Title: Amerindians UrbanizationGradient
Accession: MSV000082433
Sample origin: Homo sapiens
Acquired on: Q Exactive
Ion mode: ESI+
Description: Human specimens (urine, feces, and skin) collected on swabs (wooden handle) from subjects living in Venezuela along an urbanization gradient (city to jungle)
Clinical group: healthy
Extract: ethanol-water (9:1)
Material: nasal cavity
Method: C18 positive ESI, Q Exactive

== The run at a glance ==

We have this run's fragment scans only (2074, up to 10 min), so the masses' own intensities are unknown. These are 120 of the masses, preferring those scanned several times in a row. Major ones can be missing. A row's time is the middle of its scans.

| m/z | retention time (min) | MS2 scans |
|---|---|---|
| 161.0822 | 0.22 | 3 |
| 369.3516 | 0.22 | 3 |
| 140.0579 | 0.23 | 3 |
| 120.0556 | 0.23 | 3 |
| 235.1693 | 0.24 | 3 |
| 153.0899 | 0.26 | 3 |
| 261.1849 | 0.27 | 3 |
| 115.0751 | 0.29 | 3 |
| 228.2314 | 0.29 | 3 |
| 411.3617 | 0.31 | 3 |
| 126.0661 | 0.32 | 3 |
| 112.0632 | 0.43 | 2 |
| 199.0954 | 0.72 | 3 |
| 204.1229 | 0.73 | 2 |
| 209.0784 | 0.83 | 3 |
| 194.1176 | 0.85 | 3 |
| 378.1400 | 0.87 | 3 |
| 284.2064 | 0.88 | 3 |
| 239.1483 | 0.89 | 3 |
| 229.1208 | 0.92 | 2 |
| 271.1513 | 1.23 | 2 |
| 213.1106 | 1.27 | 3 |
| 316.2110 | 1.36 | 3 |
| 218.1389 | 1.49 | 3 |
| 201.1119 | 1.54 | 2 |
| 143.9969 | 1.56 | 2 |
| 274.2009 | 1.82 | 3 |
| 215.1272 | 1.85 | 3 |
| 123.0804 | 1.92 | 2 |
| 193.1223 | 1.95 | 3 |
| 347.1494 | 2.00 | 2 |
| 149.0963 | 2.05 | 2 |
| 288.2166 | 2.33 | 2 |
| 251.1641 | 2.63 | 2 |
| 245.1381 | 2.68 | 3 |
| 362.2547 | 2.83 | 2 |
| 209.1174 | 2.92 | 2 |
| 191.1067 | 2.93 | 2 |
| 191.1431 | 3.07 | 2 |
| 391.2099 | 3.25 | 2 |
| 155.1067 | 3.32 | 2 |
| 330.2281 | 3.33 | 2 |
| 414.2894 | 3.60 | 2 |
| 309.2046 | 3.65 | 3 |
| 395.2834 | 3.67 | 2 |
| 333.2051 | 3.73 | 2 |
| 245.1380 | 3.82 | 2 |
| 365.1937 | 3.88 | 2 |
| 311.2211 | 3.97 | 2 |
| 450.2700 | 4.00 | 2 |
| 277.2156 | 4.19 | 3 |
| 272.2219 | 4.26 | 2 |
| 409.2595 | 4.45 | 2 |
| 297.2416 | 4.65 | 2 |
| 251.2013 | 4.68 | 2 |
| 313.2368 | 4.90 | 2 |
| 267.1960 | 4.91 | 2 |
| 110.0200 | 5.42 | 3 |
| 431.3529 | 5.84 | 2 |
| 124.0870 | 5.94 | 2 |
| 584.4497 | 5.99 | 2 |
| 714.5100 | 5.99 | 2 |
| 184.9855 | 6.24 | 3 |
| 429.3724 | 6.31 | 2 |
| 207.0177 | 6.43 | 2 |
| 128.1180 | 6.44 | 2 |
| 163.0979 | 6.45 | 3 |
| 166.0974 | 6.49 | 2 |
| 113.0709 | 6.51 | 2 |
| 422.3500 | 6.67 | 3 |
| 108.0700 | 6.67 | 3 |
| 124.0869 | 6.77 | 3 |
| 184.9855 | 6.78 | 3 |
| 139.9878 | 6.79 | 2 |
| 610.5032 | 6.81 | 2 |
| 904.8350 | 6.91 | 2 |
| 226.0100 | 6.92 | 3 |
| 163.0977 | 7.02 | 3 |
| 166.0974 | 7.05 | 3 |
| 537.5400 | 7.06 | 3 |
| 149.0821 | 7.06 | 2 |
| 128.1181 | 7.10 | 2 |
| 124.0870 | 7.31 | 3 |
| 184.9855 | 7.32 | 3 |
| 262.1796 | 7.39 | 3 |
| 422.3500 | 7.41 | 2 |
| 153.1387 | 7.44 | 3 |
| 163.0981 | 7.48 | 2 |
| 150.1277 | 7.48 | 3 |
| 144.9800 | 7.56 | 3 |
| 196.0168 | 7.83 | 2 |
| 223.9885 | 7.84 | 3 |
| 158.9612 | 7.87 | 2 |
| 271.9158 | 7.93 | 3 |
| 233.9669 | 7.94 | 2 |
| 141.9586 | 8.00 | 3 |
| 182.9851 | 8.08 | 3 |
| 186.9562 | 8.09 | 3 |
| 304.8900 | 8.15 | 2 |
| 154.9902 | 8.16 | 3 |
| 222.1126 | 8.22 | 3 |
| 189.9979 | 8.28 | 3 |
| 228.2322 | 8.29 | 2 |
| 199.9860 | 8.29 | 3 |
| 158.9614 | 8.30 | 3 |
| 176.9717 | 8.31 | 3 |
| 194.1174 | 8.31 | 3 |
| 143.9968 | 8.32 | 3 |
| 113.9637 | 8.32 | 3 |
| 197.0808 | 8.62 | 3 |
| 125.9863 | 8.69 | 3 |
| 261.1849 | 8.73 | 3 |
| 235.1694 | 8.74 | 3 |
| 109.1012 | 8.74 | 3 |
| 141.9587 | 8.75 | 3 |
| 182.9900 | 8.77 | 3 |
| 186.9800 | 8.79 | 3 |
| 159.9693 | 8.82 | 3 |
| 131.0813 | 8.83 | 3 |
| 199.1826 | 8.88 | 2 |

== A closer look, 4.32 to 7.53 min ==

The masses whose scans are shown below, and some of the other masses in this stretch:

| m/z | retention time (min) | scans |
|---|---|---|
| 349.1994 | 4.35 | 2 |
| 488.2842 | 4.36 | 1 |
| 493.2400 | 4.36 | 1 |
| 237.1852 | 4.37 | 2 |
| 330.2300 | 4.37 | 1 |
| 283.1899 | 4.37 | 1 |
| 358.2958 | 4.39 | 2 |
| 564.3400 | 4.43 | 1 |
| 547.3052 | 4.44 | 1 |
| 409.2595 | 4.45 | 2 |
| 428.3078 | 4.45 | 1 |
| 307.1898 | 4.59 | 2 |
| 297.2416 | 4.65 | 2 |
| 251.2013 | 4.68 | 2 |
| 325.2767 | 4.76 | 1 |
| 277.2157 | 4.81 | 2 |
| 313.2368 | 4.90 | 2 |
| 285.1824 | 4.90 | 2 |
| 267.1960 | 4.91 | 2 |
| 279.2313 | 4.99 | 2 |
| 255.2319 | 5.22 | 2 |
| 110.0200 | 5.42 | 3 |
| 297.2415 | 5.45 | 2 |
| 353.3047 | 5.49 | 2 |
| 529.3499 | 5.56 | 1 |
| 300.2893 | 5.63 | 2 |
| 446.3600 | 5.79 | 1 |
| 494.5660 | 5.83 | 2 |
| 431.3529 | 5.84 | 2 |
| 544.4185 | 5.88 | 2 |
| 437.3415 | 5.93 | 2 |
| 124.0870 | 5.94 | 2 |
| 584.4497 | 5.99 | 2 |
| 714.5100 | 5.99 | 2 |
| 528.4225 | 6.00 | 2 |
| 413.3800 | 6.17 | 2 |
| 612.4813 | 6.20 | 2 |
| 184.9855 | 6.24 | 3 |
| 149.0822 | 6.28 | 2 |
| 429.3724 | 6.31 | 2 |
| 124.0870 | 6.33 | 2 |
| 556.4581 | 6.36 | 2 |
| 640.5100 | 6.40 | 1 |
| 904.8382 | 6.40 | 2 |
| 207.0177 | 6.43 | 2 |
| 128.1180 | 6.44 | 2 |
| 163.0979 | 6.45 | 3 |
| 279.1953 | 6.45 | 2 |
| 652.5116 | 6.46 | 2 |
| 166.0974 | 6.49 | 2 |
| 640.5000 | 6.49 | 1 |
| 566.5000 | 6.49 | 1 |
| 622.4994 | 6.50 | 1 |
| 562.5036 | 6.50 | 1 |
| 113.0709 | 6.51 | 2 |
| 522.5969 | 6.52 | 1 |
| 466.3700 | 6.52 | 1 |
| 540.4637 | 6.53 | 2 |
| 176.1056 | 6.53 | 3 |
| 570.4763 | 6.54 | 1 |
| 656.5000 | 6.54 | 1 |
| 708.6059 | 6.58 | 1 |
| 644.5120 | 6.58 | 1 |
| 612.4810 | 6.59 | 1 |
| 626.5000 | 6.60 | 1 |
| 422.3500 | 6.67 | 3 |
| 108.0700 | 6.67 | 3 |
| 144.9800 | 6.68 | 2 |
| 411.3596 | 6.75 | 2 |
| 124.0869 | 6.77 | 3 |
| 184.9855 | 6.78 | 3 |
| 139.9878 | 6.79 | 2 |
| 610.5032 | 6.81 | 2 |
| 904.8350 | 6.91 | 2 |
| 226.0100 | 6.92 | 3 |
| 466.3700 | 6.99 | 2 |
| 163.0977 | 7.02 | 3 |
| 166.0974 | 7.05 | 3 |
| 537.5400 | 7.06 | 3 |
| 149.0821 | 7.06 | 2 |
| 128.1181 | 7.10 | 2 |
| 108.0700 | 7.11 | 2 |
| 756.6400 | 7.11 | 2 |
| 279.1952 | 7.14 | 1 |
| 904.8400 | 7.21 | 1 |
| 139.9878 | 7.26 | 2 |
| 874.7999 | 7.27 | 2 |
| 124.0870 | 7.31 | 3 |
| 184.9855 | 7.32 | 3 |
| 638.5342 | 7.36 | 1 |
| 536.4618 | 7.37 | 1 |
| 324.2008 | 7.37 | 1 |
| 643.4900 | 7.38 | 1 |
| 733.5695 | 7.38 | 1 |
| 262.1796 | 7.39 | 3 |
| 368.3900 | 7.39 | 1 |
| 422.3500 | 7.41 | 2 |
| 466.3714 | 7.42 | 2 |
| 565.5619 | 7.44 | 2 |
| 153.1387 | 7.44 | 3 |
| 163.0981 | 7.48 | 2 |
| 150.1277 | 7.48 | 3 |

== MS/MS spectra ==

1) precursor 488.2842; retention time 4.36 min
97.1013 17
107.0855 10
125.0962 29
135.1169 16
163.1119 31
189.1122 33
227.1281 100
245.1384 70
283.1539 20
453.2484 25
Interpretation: C24H42NO9+; most likely C24H38O9 as [M+NH4]+. No structure assigned. This ion alone may not settle the call. (p = 0.71).
Assigned peaks:
  97.1013 C7H13+
  107.0855 C8H11+
  135.1169 C10H15+
  163.1119 C11H15O+
  189.1122 C9H17O4+
  227.1281 C12H19O4+
  245.1384 C12H21O5+
  283.1539 C15H23O5+
  453.2484 C24H37O8+ (loss of H2O + NH3)

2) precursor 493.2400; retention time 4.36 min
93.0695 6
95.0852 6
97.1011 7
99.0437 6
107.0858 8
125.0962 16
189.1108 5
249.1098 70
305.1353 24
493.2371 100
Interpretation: Appears at about the same time as scan 1, and together they fit one molecule, C24H38O9, as [M+NH4]+ there and [M+Na]+ here. Going by this scan only: Low-mass fragments fit 107.0858 C8H11+, 97.1011 C7H13+, 95.0852 C7H11+, 93.0695 C7H9+.

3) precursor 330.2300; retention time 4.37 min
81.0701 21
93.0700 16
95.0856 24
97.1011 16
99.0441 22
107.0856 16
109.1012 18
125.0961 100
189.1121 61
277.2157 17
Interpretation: Low-mass fragments fit 109.1012 C8H13+, 107.0856 C8H11+, 97.1011 C7H13+, 95.0856 C7H11+, 93.0700 C7H9+, 81.0701 C6H9+.

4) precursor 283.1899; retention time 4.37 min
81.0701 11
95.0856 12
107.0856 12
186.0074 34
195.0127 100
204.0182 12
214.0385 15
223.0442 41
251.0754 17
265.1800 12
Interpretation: Ion formula probably C16H27O4+. Much of the strong signal is not assigned to this ion.

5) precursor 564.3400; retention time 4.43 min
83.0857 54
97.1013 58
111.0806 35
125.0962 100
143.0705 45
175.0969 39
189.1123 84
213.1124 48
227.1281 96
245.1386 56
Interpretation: Ion formula probably C27H50NO11+.
Assigned peaks:
  83.0857 C6H11+
  97.1013 C7H13+
  111.0806 C7H11O+
  143.0705 C7H11O3+
  175.0969 C8H15O4+
  189.1123 C9H17O4+
  213.1124 C11H17O4+
  227.1281 C12H19O4+
  245.1386 C12H21O5+

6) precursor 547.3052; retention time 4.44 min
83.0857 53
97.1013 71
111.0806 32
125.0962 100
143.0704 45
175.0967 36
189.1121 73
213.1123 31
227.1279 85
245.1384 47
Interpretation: Formula candidates: C34H43O6+, score 0.64; C26H47N2O8S+, score 0.26. Assuming C34H43O6+: fragments: 245.1384 C12H21O5+, 227.1279 C12H19O4+, 213.1123 C11H17O4+, 189.1121 C9H17O4+, 175.0967 C8H15O4+, 143.0704 C7H11O3+, 111.0806 C7H11O+, 97.1013 C7H13+, 83.0857 C6H11+.

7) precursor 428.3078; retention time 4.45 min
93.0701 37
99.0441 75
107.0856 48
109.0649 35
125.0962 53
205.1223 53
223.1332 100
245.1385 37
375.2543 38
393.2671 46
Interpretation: Low-mass fragments fit 107.0856 C8H11+, 93.0701 C7H9+.

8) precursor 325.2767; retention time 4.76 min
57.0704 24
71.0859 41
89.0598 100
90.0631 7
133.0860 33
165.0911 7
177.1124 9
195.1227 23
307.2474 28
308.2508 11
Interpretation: Ion formula probably C16H38NO5+. What was isolated is the M+1 isotope of that ion. (p = 0.62)

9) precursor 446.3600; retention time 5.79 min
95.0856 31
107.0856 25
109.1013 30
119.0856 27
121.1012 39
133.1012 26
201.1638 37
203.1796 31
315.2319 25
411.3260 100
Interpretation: Precursor ion composition C28H48NO3+; no structure assigned.
Assigned peaks:
  95.0856 C7H11+
  107.0856 C8H11+
  109.1013 C8H13+
  119.0856 C9H11+
  201.1638 C15H21+
  203.1796 C15H23+
  315.2319 C21H31O2+
  411.3260 C28H43O2+ (loss of H2O + NH3)

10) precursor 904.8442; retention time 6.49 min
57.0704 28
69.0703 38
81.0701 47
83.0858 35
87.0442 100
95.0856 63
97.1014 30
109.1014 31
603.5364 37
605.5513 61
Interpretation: Low-mass fragments fit 109.1014 C8H13+, 97.1014 C7H13+, 95.0856 C7H11+, 87.0442 C4H7O2+, 83.0858 C6H11+, 81.0701 C6H9+, 69.0703 C5H9+, 57.0704 C4H9+.

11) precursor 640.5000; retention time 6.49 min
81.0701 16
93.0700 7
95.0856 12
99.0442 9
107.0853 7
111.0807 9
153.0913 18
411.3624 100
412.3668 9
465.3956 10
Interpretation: Low-mass fragments fit 111.0807 C7H11O+, 107.0853 C8H11+, 95.0856 C7H11+, 93.0700 C7H9+, 81.0701 C6H9+.

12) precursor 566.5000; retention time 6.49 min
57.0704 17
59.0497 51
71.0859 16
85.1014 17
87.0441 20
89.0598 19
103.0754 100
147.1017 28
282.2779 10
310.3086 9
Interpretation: Ion formula probably C31H68NO7+. (p = 0.57).
Assigned peaks:
  57.0704 C4H9+
  59.0497 C3H7O+
  71.0859 C5H11+
  85.1014 C6H13+
  87.0441 C4H7O2+
  103.0754 C5H11O2+
  147.1017 C7H15O3+
  282.2779 C18H36NO+
Structure candidates for C31H64O7 [M+NH4]+, most likely first:
  CCCCCCCCCCCCCCCCCCOCCOCCOCCOCCOCCOCCOC (28%)
  something else (72%)

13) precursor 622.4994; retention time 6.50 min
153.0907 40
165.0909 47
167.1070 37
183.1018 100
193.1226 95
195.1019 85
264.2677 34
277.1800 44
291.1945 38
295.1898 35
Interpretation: Not annotated.

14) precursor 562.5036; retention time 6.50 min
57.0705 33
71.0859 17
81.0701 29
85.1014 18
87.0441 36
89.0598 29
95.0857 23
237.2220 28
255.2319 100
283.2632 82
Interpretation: Ion formula probably C32H68NO6+. (p = 0.59).
Assigned peaks:
  57.0705 C4H9+
  71.0859 C5H11+
  81.0701 C6H9+
  85.1014 C6H13+
  87.0441 C4H7O2+
  95.0857 C7H11+
  237.2220 C16H29O+
  255.2319 C16H31O2+
  283.2632 C18H35O2+

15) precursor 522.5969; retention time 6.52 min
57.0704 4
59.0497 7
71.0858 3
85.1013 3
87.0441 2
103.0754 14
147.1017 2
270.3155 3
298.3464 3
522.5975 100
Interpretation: C36H76N+; most likely C36H75N as [M+H]+. No structure assigned.

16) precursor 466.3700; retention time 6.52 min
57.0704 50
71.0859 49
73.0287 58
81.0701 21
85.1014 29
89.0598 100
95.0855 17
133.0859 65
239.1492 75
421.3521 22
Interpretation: Low-mass fragments fit 95.0855 C7H11+, 89.0598 C4H9O2+, 85.1014 C6H13+, 81.0701 C6H9+, 73.0287 C3H5O2+, 71.0859 C5H11+, 57.0704 C4H9+.

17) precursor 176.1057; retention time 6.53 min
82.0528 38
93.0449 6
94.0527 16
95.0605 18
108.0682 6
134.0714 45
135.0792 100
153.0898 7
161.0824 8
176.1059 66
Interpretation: Low-mass fragments fit 134.0714 C7H8N3+.

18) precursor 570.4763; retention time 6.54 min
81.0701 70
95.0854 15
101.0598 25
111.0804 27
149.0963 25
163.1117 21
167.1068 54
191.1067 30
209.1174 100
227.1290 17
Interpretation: Low-mass fragments fit 149.0963 C10H13O+, 95.0854 C7H11+, 81.0701 C6H9+.

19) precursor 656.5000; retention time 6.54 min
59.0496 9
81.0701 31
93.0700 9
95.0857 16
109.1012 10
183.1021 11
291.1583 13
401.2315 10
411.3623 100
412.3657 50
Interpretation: Low-mass fragments fit 109.1012 C8H13+, 95.0857 C7H11+, 93.0700 C7H9+, 81.0701 C6H9+, 59.0496 C3H7O+. Formula candidates: C39H66N3O5+, score 0.14.

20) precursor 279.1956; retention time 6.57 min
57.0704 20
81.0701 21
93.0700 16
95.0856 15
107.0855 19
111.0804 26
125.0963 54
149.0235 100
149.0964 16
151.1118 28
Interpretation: Composition C17H27O3+; not identified further. (p = 1.00).
Assigned peaks:
  57.0704 C4H9+
  81.0701 C6H9+
  93.0700 C7H9+
  95.0856 C7H11+
  107.0855 C8H11+
  111.0804 C7H11O+
  149.0964 C10H13O+
  151.1118 C10H15O+

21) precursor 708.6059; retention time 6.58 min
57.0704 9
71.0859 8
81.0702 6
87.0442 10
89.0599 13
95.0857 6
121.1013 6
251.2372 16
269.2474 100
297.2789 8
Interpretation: Low-mass fragments fit 95.0857 C7H11+, 89.0599 C4H9O2+, 87.0442 C4H7O2+, 81.0702 C6H9+, 71.0859 C5H11+, 57.0704 C4H9+. Formula candidates: C43H83NO4P+, score 0.19.

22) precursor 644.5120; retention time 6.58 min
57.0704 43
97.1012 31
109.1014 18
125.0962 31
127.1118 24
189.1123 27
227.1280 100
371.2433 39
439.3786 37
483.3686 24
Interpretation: C36H70NO8+; most likely C36H66O8 as [M+NH4]+. No structure assigned. (p = 1.00). Likely class: Glycerolipids.
Assigned peaks:
  57.0704 C4H9+
  97.1012 C7H13+
  109.1014 C8H13+
  127.1118 C8H15O+
  189.1123 C9H17O4+
  227.1280 C12H19O4+
  371.2433 C20H35O6+
  439.3786 C27H51O4+
  483.3686 C28H51O6+

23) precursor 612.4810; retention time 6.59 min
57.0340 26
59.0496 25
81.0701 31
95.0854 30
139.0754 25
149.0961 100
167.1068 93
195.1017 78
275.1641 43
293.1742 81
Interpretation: Low-mass fragments fit 95.0854 C7H11+, 81.0701 C6H9+, 59.0496 C3H7O+, 57.0340 C3H5O+. Formula candidates: C35H66NO7+, score 0.48.

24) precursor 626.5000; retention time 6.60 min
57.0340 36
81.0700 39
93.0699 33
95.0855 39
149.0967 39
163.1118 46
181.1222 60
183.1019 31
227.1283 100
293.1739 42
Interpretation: Ion formula probably C36H68NO7+. (p = 0.67).
Assigned peaks:
  57.0340 C3H5O+
  81.0700 C6H9+
  93.0699 C7H9+
  95.0855 C7H11+
  149.0967 C10H13O+
  163.1118 C11H15O+
  181.1222 C11H17O2+
  183.1019 C10H15O3+
  227.1283 C12H19O4+
  293.1739 C17H25O4+

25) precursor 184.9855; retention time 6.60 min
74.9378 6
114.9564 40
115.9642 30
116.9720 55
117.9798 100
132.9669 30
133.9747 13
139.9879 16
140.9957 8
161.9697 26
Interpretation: Reads as inorganic or metal-containing ion. (p = 0.80)

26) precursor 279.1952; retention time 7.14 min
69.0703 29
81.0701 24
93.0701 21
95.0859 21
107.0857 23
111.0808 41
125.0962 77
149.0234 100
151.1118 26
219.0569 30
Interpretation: Composition C17H27O3+; not identified further. (p = 1.00).
Assigned peaks:
  69.0703 C5H9+
  81.0701 C6H9+
  93.0701 C7H9+
  95.0859 C7H11+
  107.0857 C8H11+
  111.0808 C7H11O+
  151.1118 C10H15O+

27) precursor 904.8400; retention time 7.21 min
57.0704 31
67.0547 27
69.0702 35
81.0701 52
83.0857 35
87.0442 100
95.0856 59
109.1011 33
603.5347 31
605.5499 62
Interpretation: Low-mass fragments fit 109.1011 C8H13+, 95.0856 C7H11+, 87.0442 C4H7O2+, 83.0857 C6H11+, 81.0701 C6H9+, 69.0702 C5H9+, 67.0547 C5H7+, 57.0704 C4H9+.

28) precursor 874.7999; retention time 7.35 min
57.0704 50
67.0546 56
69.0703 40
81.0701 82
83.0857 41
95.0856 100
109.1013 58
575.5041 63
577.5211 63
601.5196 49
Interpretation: Low-mass fragments fit 109.1013 C8H13+, 95.0856 C7H11+, 83.0857 C6H11+, 81.0701 C6H9+, 69.0703 C5H9+, 67.0546 C5H7+, 57.0704 C4H9+.

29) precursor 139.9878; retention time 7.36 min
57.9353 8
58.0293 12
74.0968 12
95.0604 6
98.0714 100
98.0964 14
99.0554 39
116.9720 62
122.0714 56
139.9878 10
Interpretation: Reads as inorganic or metal-containing ion. A better scan would help confirm this. (p = 0.78)

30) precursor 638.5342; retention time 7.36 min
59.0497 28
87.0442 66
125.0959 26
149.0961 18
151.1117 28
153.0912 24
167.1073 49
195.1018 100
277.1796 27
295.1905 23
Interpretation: Ion formula probably C38H72NO6+. (p = 0.56).
Assigned peaks:
  59.0497 C3H7O+
  87.0442 C4H7O2+
  149.0961 C10H13O+
  151.1117 C10H15O+
  153.0912 C9H13O2+
  167.1073 C10H15O2+
  195.1018 C11H15O3+
  277.1796 C17H25O3+
  295.1905 C17H27O4+

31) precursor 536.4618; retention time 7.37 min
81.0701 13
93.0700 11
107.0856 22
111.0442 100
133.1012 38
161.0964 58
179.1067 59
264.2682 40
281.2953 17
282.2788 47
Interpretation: Low-mass fragments fit 111.0442 C6H7O2+, 107.0856 C8H11+, 93.0700 C7H9+, 81.0701 C6H9+.

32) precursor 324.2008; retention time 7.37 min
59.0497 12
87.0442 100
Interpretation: C14H30NO7+; most likely C14H26O7 as [M+NH4]+. No structure assigned. (p = 0.74).
Assigned peaks:
  59.0497 C3H7O+
  87.0442 C4H7O2+

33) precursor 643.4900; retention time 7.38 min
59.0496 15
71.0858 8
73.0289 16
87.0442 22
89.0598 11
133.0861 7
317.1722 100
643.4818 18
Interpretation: Low-mass fragments fit 89.0598 C4H9O2+, 87.0442 C4H7O2+, 73.0289 C3H5O2+, 71.0858 C5H11+, 59.0496 C3H7O+. Formula candidates: C35H67N2O8+, score 0.24.

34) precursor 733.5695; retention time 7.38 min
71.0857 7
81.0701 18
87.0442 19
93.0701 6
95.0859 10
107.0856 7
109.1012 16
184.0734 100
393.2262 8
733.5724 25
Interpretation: Low-mass fragments fit 109.1012 C8H13+, 107.0856 C8H11+, 95.0859 C7H11+, 93.0701 C7H9+, 87.0442 C4H7O2+, 81.0701 C6H9+, 71.0857 C5H11+.

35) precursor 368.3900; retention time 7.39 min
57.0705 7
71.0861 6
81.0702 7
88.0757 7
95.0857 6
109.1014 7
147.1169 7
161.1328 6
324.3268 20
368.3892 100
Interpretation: Formula candidates: C24H50NO+, score 0.56. The first would be C24H49NO as [M+H]+. Assuming C24H50NO+: assigned ions: 324.3268 C21H42NO+, 109.1014 C8H13+, 95.0857 C7H11+, 88.0757 C4H10NO+, 81.0702 C6H9+, 71.0861 C5H11+, 57.0705 C4H9+.

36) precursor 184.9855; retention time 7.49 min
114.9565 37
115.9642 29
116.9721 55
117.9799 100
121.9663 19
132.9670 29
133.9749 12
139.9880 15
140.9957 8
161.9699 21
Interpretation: Reads as inorganic or metal-containing ion. (p = 0.80)

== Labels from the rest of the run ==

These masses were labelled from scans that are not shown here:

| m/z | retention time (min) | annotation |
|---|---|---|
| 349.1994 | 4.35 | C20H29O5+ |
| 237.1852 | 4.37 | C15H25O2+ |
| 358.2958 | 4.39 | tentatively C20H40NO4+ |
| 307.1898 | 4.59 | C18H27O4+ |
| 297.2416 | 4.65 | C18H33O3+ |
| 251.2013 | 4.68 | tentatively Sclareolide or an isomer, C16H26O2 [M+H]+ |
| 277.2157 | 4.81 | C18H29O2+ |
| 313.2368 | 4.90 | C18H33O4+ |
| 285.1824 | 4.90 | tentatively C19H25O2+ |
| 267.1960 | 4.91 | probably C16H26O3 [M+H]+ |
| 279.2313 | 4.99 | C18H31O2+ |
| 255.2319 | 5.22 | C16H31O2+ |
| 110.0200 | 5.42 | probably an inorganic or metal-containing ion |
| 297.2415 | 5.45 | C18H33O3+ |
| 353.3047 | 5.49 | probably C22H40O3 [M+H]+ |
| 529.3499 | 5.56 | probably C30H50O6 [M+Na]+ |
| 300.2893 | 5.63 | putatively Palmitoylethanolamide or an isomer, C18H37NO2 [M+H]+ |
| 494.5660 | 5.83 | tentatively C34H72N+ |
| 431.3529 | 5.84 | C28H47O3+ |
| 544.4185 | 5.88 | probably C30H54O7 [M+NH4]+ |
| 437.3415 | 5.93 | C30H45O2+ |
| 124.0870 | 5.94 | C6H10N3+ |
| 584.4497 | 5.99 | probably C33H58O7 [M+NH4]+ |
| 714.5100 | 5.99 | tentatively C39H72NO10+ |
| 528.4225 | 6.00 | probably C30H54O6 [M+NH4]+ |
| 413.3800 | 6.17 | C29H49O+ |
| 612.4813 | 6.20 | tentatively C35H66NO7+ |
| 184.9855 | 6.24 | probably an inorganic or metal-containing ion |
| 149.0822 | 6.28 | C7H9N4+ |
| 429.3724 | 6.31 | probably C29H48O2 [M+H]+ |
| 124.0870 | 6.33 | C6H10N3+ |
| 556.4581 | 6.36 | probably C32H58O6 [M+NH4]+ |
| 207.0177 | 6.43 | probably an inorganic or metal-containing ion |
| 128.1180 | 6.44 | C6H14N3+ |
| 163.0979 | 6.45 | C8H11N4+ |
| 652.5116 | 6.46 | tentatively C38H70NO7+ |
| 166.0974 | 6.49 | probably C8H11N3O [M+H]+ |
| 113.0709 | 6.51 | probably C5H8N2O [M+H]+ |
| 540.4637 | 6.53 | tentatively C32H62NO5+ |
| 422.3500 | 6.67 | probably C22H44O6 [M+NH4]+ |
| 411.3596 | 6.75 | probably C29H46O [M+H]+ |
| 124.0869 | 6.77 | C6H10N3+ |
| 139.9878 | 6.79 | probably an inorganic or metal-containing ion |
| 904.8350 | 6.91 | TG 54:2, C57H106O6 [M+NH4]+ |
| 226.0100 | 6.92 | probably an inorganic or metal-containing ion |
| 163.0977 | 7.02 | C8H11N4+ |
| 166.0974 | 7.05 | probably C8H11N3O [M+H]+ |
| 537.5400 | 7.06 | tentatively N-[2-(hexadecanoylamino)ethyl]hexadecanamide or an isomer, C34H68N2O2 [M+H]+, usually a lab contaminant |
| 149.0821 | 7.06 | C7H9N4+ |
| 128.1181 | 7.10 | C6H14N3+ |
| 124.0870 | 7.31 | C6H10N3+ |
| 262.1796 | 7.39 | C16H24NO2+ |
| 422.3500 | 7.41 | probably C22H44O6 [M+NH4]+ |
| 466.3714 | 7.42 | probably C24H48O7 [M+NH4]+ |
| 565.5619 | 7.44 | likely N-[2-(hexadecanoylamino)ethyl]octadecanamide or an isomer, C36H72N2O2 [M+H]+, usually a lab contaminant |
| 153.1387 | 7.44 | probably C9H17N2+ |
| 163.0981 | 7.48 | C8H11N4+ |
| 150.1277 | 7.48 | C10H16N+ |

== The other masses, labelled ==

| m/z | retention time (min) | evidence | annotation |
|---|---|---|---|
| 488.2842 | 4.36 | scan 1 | probably C24H38O9 [M+NH4]+ |
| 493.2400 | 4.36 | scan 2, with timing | probably [M+Na]+ of the molecule that gives 488.2842 (C24H38O9) |
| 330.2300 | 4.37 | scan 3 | unassigned |
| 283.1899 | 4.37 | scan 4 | tentatively C16H27O4+ (the spectrum may be mixed) |
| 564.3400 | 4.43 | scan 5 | tentatively C27H50NO11+ |
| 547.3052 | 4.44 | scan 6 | unassigned |
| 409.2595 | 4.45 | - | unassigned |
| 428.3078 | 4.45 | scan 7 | unassigned |
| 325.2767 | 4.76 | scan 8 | perhaps an isotope peak of C16H38NO5+ |
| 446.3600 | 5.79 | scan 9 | C28H48NO3+ |
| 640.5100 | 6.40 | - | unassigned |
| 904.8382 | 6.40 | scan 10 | unassigned |
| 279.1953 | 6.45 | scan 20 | C17H27O3+ |
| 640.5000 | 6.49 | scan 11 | unassigned |
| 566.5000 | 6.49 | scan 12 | tentatively C31H68NO7+ |
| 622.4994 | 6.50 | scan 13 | unassigned |
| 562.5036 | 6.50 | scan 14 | tentatively C32H68NO6+ |
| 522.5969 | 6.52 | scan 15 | probably C36H75N [M+H]+ |
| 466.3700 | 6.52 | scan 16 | unassigned |
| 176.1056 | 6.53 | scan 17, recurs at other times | unassigned (perhaps background, or a peak's tail) |
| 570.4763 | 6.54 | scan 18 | unassigned |
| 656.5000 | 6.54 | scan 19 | unassigned |
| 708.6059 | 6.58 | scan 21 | unassigned |
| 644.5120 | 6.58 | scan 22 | probably C36H66O8 [M+NH4]+ |
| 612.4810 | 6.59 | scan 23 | unassigned |
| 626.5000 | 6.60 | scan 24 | tentatively C36H68NO7+ |
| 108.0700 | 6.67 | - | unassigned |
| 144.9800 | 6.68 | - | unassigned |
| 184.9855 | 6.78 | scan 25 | probably an inorganic or metal-containing ion |
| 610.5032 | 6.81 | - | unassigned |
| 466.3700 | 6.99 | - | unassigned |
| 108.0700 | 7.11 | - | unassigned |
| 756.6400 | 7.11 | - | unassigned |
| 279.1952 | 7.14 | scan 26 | C17H27O3+ |
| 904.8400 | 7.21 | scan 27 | unassigned |
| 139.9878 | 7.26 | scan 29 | probably an inorganic or metal-containing ion |
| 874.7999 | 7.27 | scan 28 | unassigned |
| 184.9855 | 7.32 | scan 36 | probably an inorganic or metal-containing ion |
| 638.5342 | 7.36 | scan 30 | tentatively C38H72NO6+ |
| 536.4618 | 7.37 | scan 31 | unassigned |
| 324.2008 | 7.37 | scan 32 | probably C14H26O7 [M+NH4]+ |
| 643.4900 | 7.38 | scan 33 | unassigned |
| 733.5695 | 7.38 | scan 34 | unassigned |
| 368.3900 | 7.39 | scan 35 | unassigned |

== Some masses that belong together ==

- At 4.36 min, 2 masses probably come from one molecule, C24H38O9: 488.2842 [M+NH4]+ and 493.2400 [M+Na]+.